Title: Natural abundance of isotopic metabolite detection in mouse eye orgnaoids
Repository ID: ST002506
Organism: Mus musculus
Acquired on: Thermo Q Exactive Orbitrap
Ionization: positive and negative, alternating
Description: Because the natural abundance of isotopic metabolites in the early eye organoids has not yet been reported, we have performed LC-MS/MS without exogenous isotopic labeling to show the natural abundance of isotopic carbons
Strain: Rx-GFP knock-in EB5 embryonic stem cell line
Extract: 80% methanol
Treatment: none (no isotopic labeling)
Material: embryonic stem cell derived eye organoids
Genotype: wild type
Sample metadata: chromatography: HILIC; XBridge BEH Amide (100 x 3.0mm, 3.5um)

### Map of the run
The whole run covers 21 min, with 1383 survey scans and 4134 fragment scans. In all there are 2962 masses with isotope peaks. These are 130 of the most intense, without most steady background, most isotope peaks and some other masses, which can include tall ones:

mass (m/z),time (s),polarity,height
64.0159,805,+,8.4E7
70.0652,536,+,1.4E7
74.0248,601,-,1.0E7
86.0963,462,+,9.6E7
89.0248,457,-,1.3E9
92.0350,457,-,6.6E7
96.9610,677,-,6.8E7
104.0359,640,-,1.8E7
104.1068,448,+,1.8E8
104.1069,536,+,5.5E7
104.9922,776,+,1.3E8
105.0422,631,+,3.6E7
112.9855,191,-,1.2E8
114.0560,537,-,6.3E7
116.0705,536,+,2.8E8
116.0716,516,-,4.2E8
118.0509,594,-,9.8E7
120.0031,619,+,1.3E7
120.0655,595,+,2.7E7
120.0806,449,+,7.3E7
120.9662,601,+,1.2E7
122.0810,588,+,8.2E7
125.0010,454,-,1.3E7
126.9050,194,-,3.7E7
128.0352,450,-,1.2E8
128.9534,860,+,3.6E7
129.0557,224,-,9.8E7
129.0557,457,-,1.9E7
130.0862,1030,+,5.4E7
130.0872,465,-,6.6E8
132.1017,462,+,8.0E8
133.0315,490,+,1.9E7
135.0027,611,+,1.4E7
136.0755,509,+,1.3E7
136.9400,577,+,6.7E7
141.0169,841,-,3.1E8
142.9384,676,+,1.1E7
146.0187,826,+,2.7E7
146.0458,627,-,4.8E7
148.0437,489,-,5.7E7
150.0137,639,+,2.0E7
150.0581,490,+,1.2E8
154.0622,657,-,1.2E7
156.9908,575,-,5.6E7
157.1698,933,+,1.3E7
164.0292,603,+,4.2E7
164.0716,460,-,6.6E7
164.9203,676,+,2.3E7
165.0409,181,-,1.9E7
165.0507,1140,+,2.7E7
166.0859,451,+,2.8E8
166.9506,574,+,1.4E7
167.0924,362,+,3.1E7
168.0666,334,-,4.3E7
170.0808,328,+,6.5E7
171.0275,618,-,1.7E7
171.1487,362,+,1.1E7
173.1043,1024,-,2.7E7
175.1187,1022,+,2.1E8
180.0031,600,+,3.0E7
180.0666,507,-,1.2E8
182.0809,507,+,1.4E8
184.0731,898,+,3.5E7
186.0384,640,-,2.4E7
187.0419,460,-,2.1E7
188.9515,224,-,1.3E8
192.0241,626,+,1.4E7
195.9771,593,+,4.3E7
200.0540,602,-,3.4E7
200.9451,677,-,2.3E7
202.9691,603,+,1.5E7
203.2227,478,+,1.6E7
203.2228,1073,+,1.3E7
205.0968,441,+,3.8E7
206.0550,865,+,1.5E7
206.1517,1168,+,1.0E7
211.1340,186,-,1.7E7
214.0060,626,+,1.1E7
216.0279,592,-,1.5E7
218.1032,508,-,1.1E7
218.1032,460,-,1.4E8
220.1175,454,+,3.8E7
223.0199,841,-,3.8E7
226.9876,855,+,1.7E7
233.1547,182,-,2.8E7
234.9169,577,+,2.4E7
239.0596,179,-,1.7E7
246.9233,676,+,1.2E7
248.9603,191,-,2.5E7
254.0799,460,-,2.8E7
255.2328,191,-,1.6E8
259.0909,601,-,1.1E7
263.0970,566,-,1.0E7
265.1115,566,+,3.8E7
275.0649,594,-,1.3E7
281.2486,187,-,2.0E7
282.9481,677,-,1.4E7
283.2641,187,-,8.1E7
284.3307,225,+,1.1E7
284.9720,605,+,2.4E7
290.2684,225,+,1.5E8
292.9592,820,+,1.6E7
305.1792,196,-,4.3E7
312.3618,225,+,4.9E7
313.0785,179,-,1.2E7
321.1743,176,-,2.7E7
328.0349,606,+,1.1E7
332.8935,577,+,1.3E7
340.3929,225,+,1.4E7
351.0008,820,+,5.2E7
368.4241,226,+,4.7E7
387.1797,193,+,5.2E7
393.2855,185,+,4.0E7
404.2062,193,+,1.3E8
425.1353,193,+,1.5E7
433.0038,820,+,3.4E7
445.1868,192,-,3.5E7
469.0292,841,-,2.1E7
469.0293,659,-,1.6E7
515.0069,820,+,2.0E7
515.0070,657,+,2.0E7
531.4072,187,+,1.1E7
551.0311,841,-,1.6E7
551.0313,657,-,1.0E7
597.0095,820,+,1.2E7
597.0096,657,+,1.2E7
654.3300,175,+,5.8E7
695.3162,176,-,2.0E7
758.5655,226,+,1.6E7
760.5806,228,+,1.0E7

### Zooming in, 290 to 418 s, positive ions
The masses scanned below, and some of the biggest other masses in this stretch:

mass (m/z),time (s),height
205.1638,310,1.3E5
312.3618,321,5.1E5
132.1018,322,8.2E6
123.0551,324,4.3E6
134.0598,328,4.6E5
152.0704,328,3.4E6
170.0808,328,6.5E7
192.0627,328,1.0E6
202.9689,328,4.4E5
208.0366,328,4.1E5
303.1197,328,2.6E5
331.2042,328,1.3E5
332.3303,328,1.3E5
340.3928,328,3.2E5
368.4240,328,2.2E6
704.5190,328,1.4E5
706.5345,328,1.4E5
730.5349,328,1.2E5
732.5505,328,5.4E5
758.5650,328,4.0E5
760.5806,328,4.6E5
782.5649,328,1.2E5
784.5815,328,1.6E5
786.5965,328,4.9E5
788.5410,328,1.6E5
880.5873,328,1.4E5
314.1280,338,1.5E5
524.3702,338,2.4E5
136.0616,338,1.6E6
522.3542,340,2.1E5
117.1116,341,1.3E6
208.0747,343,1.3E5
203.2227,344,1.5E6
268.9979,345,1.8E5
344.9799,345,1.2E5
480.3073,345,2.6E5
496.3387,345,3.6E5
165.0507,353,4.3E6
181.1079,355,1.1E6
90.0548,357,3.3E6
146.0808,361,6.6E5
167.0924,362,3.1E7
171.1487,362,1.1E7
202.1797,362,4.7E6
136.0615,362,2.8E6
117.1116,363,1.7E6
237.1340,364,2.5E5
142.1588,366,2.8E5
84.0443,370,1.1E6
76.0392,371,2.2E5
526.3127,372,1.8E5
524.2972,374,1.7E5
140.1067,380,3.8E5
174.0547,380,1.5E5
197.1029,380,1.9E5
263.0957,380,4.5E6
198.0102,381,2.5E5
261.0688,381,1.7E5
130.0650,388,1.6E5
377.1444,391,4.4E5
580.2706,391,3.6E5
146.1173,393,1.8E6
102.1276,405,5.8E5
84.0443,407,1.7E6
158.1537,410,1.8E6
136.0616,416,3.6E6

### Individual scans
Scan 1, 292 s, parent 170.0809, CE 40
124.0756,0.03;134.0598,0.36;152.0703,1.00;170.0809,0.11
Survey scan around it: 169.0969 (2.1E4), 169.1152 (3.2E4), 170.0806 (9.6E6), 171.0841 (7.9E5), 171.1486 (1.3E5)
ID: pyridoxine, Cc1ncc(CO)c(CO)c1O; C8H11NO3, [M+H]+. No standard was run. (p = 0.91).
Peaks:
m/z 170.0809 C8H12NO3+ (precursor)
m/z 152.0703 C8H10NO2+ loss of H2O
m/z 134.0598 C8H8NO+ loss of 2 H2O
Possible structures for C8H11NO3 [M+H]+ (probability):
pyridoxine, Cc1ncc(CO)c(CO)c1O, p=91%
something else, p=9%

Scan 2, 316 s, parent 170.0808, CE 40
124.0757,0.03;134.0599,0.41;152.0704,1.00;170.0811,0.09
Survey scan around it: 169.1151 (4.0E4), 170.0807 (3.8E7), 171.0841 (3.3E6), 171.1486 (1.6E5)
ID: pyridoxine, Cc1ncc(CO)c(CO)c1O; C8H11NO3, [M+H]+. No standard was run. (p = 0.91).
Peaks:
m/z 170.0811 C8H12NO3+ (precursor)
m/z 152.0704 C8H10NO2+ loss of H2O
m/z 134.0599 C8H8NO+ loss of 2 H2O
Possible structures for C8H11NO3 [M+H]+ (probability):
pyridoxine, Cc1ncc(CO)c(CO)c1O, p=91%
something else, p=9%

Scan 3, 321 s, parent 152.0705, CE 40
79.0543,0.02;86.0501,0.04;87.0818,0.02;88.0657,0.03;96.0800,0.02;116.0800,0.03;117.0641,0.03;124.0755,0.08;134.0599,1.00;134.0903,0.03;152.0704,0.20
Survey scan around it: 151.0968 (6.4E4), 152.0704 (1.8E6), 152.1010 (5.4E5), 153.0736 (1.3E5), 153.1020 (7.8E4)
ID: This mass peaks at the same time as that of scan 1, and the two masses fit one molecule, C8H11NO3, as [M+H]+ there and [M+H-H2O]+ here. The ion is then C8H10NO2+.
Peaks:
m/z 152.0704 C8H10NO2+ (precursor)
m/z 134.0599 C8H8NO+ loss of H2O
m/z 124.0755 C7H10NO+ loss of CO

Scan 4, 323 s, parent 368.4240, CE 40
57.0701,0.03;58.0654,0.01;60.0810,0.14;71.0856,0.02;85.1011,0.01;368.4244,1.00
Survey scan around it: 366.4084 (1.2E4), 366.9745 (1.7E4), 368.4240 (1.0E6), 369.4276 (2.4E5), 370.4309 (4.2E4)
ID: [M]+ of C25H54N; a weak lead is docosyl(trimethyl)azanium, CCCCCCCCCCCCCCCCCCCCCC[N+](C)(C)C or something close to it. (p = 0.53). Class: Organonitrogen compounds.
Peaks:
m/z 368.4244 C25H54N+ (precursor)
m/z 85.1011 C6H13+
m/z 71.0856 C5H11+
m/z 60.0810 C3H10N+
m/z 58.0654 C3H8N+
m/z 57.0701 C4H9+
Possible structures for C25H54N [M]+ (probability):
docosyl(trimethyl)azanium, CCCCCCCCCCCCCCCCCCCCCC[N+](C)(C)C, p=46%
something else, p=54%

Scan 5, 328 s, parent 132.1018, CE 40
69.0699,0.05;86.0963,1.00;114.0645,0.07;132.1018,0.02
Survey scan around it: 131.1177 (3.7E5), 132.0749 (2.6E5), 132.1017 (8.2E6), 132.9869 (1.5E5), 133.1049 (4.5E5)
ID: C6H14NO2+; most likely C6H13NO2 as [M+H]+. No structure assigned. (p = 0.99). Class: Carboxylic acids and derivatives.
Peaks:
m/z 132.1018 C6H14NO2+ (precursor)
m/z 86.0963 C5H12N+ loss of CH2O2
m/z 69.0699 C5H9+ loss of CH5NO2
Possible structures for C6H13NO2 [M+H]+ (probability):
Isoleucine, CCC(C)C(N)C(=O)O, p=22%
Leucine, CC(C)CC(N)C(=O)O, p=12%
Norleucine, CCCCC(N)C(=O)O, p=4%
something else, p=62%

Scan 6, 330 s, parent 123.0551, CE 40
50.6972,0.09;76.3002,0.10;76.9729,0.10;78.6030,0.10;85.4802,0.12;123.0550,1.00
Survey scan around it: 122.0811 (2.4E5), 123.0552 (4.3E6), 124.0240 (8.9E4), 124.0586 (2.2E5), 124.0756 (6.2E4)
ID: The ion is C6H7N2O+. This scan alone may not settle the call.

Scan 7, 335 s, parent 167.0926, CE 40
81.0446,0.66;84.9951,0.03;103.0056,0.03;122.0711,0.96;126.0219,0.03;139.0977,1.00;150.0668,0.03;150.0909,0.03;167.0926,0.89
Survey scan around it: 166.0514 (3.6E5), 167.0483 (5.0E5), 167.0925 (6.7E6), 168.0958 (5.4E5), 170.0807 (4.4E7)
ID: The ion is C7H11N4O+. (p = 1.00).
Peaks:
m/z 167.0926 C7H11N4O+ (precursor)
m/z 139.0977 C6H11N4+ loss of CO
m/z 122.0711 C6H8N3+ loss of CH3NO
m/z 81.0446 C4H5N2+ loss of C3H6N2O

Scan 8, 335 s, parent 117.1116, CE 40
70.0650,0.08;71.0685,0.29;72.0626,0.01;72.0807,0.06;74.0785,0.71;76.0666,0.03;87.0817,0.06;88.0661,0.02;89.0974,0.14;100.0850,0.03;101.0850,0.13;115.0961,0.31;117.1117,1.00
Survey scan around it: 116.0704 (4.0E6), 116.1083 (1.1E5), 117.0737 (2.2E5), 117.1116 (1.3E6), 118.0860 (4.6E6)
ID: By mass alone: 72.0807 C4H10N+, 70.0650 C4H8N+.

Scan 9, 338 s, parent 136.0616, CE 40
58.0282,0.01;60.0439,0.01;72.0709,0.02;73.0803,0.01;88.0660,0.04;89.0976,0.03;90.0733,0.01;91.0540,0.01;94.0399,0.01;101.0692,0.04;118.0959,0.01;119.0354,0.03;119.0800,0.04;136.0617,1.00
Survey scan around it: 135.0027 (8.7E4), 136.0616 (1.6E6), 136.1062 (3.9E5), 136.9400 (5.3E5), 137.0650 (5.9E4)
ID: The ion is C5H6N5+.

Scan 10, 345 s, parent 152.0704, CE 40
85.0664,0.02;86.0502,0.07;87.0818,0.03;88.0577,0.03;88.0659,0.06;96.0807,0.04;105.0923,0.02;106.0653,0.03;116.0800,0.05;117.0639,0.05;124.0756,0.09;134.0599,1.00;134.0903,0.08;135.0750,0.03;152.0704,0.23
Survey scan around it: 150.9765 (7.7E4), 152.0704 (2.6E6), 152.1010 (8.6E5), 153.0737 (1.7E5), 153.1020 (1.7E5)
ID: This mass peaks at the same time as that of scan 1, and the two masses fit one molecule, C8H11NO3, as [M+H]+ there and [M+H-H2O]+ here. That would make the ion C8H10NO2+.
Peaks:
m/z 152.0704 C8H10NO2+ (precursor)
m/z 134.0599 C8H8NO+ loss of H2O
m/z 124.0756 C7H10NO+ loss of CO

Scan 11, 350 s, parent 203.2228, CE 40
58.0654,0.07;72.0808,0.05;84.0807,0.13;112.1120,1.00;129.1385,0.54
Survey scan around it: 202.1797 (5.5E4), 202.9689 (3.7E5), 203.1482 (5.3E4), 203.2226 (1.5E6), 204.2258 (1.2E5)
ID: The ion is C10H27N4+. Some main peaks are unassigned, so the spectrum may be mixed.

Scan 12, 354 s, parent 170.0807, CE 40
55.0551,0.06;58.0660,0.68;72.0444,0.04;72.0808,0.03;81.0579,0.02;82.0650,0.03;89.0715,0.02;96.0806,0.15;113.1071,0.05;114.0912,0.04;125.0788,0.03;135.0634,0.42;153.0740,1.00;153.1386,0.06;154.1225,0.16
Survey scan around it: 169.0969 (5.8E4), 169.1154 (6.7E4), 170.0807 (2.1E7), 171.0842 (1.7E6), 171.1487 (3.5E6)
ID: The ion is C8H12NO3+. This scan alone may not settle the call. Some main peaks are unassigned, so the spectrum may be mixed.

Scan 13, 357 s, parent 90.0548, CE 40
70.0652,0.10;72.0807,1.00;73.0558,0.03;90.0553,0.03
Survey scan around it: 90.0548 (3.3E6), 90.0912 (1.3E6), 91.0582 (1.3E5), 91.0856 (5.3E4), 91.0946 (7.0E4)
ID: Tentative composition C3H8NO2+. Some main peaks are unassigned, so the spectrum may be mixed.

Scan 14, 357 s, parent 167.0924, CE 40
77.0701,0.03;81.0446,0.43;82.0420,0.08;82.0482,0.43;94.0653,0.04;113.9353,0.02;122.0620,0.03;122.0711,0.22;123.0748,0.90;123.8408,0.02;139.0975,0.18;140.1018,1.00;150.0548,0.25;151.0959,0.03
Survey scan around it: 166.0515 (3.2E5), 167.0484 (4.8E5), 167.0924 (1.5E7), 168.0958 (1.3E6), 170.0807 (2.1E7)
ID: Tentative composition C7H11N4O+. Some main peaks are unassigned, so the spectrum may be mixed.

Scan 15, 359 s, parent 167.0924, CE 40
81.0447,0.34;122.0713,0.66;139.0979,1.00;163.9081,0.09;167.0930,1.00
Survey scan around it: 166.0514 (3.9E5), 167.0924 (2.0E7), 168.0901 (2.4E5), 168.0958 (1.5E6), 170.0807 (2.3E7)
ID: [M+H]+ of C7H10N4O; best candidate, uncertain: 4-amino-5-formamidomethyl-2-methylpyrimidine, Cc1ncc(CNC=O)c(N)n1. (p = 0.65).
Peaks:
m/z 167.0930 C7H11N4O+ (precursor)
m/z 139.0979 C6H11N4+ loss of CO
m/z 122.0713 C6H8N3+ loss of CH3NO
m/z 81.0447 C4H5N2+ loss of C3H6N2O
Possible structures for C7H10N4O [M+H]+ (probability):
4-amino-5-formamidomethyl-2-methylpyrimidine, Cc1ncc(CNC=O)c(N)n1, p=65%
something else, p=35%

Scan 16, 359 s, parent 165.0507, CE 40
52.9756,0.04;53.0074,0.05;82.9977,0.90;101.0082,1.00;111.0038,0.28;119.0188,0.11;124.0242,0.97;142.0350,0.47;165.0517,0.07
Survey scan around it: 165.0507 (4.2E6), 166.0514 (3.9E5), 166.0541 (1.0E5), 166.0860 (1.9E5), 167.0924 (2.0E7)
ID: Probably not a sample metabolite as such: magnesium adduct ion, MgC6H9N2O2+. (p = 0.87)

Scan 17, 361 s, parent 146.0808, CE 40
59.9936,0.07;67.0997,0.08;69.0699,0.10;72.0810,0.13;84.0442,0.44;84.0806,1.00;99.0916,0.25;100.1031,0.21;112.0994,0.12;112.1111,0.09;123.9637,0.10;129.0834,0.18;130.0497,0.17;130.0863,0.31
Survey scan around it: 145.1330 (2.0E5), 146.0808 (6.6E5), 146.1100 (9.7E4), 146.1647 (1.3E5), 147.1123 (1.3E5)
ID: C6H12NO3+; most likely C6H11NO3 as [M+H]+. No structure assigned. (p = 0.84).
Peaks:
m/z 130.0497 C5H8NO3+ loss of CH4
m/z 84.0806 C5H10N+ loss of CH2O3
m/z 84.0442 C4H6NO+ loss of C2H6O2
m/z 72.0810 C4H10N+ loss of C2H2O3
m/z 69.0699 C5H9+ loss of CH3NO3

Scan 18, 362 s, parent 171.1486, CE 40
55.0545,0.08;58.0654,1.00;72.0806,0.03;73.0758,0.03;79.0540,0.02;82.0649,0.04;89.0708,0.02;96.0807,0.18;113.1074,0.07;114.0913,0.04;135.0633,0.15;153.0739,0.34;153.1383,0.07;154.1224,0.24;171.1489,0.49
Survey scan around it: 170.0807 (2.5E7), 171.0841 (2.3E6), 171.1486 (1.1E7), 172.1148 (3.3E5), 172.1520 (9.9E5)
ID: C9H19N2O+; most likely C9H18N2O as [M+H]+. No structure assigned. (p = 0.95).
Peaks:
m/z 171.1489 C9H19N2O+ (precursor)
m/z 154.1224 C9H16NO+ loss of NH3
m/z 153.1383 C9H17N2+ loss of H2O
m/z 114.0913 C6H12NO+ loss of C3H7N
m/z 113.1074 C6H13N2+ loss of C3H6O
m/z 96.0807 C6H10N+ loss of C3H9NO
m/z 58.0654 C3H8N+ loss of C6H11NO
m/z 55.0545 C4H7+ loss of C5H12N2O
Possible structures for C9H18N2O [M+H]+ (probability):
CC1(C)CC(=NO)CC(C)(C)N1, p=38%
something else, p=62%

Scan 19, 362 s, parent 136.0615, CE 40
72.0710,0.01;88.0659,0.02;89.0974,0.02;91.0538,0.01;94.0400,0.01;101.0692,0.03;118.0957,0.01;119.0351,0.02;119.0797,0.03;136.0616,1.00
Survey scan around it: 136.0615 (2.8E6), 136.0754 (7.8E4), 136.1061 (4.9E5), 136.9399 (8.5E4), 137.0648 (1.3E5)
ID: The ion is C5H6N5+.

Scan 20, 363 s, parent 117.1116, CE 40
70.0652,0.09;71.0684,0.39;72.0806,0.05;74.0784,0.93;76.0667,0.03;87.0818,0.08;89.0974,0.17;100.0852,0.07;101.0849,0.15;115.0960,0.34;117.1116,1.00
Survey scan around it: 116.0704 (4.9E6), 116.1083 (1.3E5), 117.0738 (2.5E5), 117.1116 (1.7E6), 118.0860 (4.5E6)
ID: By mass alone: 72.0806 C4H10N+, 70.0652 C4H8N+.

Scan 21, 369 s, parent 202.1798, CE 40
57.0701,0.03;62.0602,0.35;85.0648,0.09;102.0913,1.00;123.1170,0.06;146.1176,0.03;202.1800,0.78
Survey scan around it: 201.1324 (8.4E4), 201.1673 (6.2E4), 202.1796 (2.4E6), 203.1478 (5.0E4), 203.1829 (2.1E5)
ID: Level 2: 4-Hydroxy-1-(2-hydroxyethyl)-2,2,6,6-tetramethylpiperidine | C11H23NO2 | [M+H]+ | CC1(C)CC(O)CC(C)(C)N1CCO.
Peaks:
m/z 202.1800 C11H24NO2+ (precursor)
m/z 146.1176 C7H16NO2+ loss of C4H8
m/z 123.1170 C9H15+
m/z 102.0913 C5H12NO+ loss of C6H12O
m/z 85.0648 C5H9O+ loss of C6H15NO
m/z 62.0602 C2H8NO+ loss of C9H16O

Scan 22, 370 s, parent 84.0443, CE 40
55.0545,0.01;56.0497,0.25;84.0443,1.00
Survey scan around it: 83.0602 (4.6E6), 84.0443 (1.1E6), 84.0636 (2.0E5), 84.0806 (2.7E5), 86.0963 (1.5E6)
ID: C4H6NO+; most likely C4H5NO as [M+H]+. No structure assigned. (p = 0.80).
Peaks:
m/z 84.0443 C4H6NO+ (precursor)
m/z 56.0497 C3H6N+ loss of CO

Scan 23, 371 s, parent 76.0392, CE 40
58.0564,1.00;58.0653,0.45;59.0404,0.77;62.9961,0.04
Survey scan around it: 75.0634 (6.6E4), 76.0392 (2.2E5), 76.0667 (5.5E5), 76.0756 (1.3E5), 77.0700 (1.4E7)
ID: The ion is C2H6NO2+. Some main peaks are unassigned, so the spectrum may be mixed. The spectrum may be mixed.

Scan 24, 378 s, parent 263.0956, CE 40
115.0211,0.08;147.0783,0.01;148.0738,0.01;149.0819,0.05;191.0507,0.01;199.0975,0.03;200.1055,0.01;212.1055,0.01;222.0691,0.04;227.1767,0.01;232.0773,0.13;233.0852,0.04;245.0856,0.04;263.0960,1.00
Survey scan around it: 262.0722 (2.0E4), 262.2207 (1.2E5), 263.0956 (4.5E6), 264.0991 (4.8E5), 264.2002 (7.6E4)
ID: Thiochrome, CC1=C(CCO)SC2=Nc3nc(C)ncc3CN21; C12H14N4OS, [M+H]+. No standard was run. (p = 0.95).
Peaks:
m/z 263.0960 C12H15N4OS+ (precursor)
m/z 245.0856 C12H13N4S+ loss of H2O
m/z 233.0852 C11H13N4S+ loss of CH2O
m/z 232.0773 C11H12N4S+•
m/z 222.0691 C10H12N3OS+ loss of C2H3N
m/z 199.0975 C11H11N4+ loss of CH4OS
m/z 149.0819 C7H9N4+ loss of C5H6OS
m/z 115.0211 C5H7OS+ loss of C7H8N4
Possible structures for C12H14N4OS [M+H]+ (probability):
Thiochrome, CC1=C(CCO)SC2=Nc3nc(C)ncc3CN21, p=95%
something else, p=5%

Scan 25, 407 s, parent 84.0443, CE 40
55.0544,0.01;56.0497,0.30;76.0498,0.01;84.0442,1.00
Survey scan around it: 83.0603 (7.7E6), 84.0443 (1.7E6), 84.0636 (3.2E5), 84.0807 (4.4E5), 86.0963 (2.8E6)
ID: The ion is C4H6NO+. (p = 0.95).
Peaks:
m/z 84.0442 C4H6NO+ (precursor)
m/z 56.0497 C3H6N+ loss of CO
Possible structures for C4H5NO [M+H]+ (probability):
3-methylideneazetidin-2-one, C=C1CNC1=O, p=6%
allyl isocyanate, C=CCN=C=O, p=3%
3-ethenylaziridin-2-one, C=CC1NC1=O, p=3%
something else, p=88%

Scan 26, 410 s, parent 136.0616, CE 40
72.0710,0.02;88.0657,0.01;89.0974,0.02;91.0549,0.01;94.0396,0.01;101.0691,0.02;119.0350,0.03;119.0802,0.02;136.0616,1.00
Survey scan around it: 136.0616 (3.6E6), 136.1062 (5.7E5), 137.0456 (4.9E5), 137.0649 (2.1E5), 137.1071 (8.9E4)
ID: The ion is C5H6N5+.

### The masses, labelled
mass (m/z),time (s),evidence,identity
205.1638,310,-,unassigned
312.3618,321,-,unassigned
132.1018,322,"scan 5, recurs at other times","probably C6H13NO2 [M+H]+ (perhaps background, or a peak's tail)"
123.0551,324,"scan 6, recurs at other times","probably C6H7N2O+ (perhaps background, or a peak's tail)"
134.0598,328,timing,probably [M+H-2H2O]+ of the molecule that gives 170.0808 (pyridoxine)
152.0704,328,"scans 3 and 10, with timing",probably [M+H-H2O]+ of the molecule that gives 170.0808 (pyridoxine)
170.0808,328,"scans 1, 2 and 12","pyridoxine, C8H11NO3 [M+H]+"
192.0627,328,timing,probably [M+Na]+ of the molecule that gives 170.0808 (pyridoxine)
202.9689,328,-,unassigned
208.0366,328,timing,probably [M+K]+ of the molecule that gives 170.0808 (pyridoxine)
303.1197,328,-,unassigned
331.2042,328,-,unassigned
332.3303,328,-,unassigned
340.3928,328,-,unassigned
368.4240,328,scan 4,"tentatively docosyl(trimethyl)azanium or an isomer, C25H54N [M]+, usually a lab contaminant"
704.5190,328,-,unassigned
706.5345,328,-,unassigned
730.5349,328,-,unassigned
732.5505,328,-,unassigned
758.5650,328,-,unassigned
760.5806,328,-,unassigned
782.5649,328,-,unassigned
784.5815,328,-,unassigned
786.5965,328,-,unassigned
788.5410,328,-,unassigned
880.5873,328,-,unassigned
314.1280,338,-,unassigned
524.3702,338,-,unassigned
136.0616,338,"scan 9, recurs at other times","probably C5H6N5+ (perhaps background, or a peak's tail)"
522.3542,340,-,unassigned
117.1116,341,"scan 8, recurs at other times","unassigned (perhaps background, or a peak's tail)"
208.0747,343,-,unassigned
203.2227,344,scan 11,probably C10H27N4+ (the spectrum may be mixed)
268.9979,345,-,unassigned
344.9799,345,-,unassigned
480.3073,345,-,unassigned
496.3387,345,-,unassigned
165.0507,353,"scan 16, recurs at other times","probably a magnesium adduct ion (perhaps background, or a peak's tail)"
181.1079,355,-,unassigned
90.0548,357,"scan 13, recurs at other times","tentatively C3H8NO2+ (the spectrum may be mixed) (perhaps background, or a peak's tail)"
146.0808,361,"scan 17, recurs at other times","probably C6H11NO3 [M+H]+ (perhaps background, or a peak's tail)"
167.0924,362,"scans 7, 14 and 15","tentatively 4-amino-5-formamidomethyl-2-methylpyrimidine, C7H10N4O [M+H]+"
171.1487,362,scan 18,probably C9H18N2O [M+H]+
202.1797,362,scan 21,"putatively 4-Hydroxy-1-(2-hydroxyethyl)-2,2,6,6-tetramethylpiperidine, C11H23NO2 [M+H]+, usually a lab contaminant"
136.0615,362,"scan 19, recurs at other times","probably C5H6N5+ (perhaps background, or a peak's tail)"
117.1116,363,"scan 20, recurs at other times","unassigned (perhaps background, or a peak's tail)"
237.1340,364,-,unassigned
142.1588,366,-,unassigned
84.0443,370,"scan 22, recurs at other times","probably C4H5NO [M+H]+ (perhaps background, or a peak's tail)"
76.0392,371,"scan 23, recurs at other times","probably C2H6NO2+ (the spectrum may be mixed) (perhaps background, or a peak's tail)"
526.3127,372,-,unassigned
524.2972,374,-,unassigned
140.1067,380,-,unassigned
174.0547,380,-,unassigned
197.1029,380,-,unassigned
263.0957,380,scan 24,"Thiochrome, C12H14N4OS [M+H]+"
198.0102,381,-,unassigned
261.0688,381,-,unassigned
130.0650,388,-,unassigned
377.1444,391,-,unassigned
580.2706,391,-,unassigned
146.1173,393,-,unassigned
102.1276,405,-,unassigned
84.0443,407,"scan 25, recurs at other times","C4H6NO+ (perhaps background, or a peak's tail)"
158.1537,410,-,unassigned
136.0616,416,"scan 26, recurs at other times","probably C5H6N5+ (perhaps background, or a peak's tail)"

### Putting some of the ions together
- At 328 s, 5 masses probably come from one molecule, pyridoxine (C8H11NO3): 170.0808 [M+H]+, 192.0627 [M+Na]+, 208.0366 [M+K]+, 152.0704 [M+H-H2O]+ and 134.0598 [M+H-2H2O]+.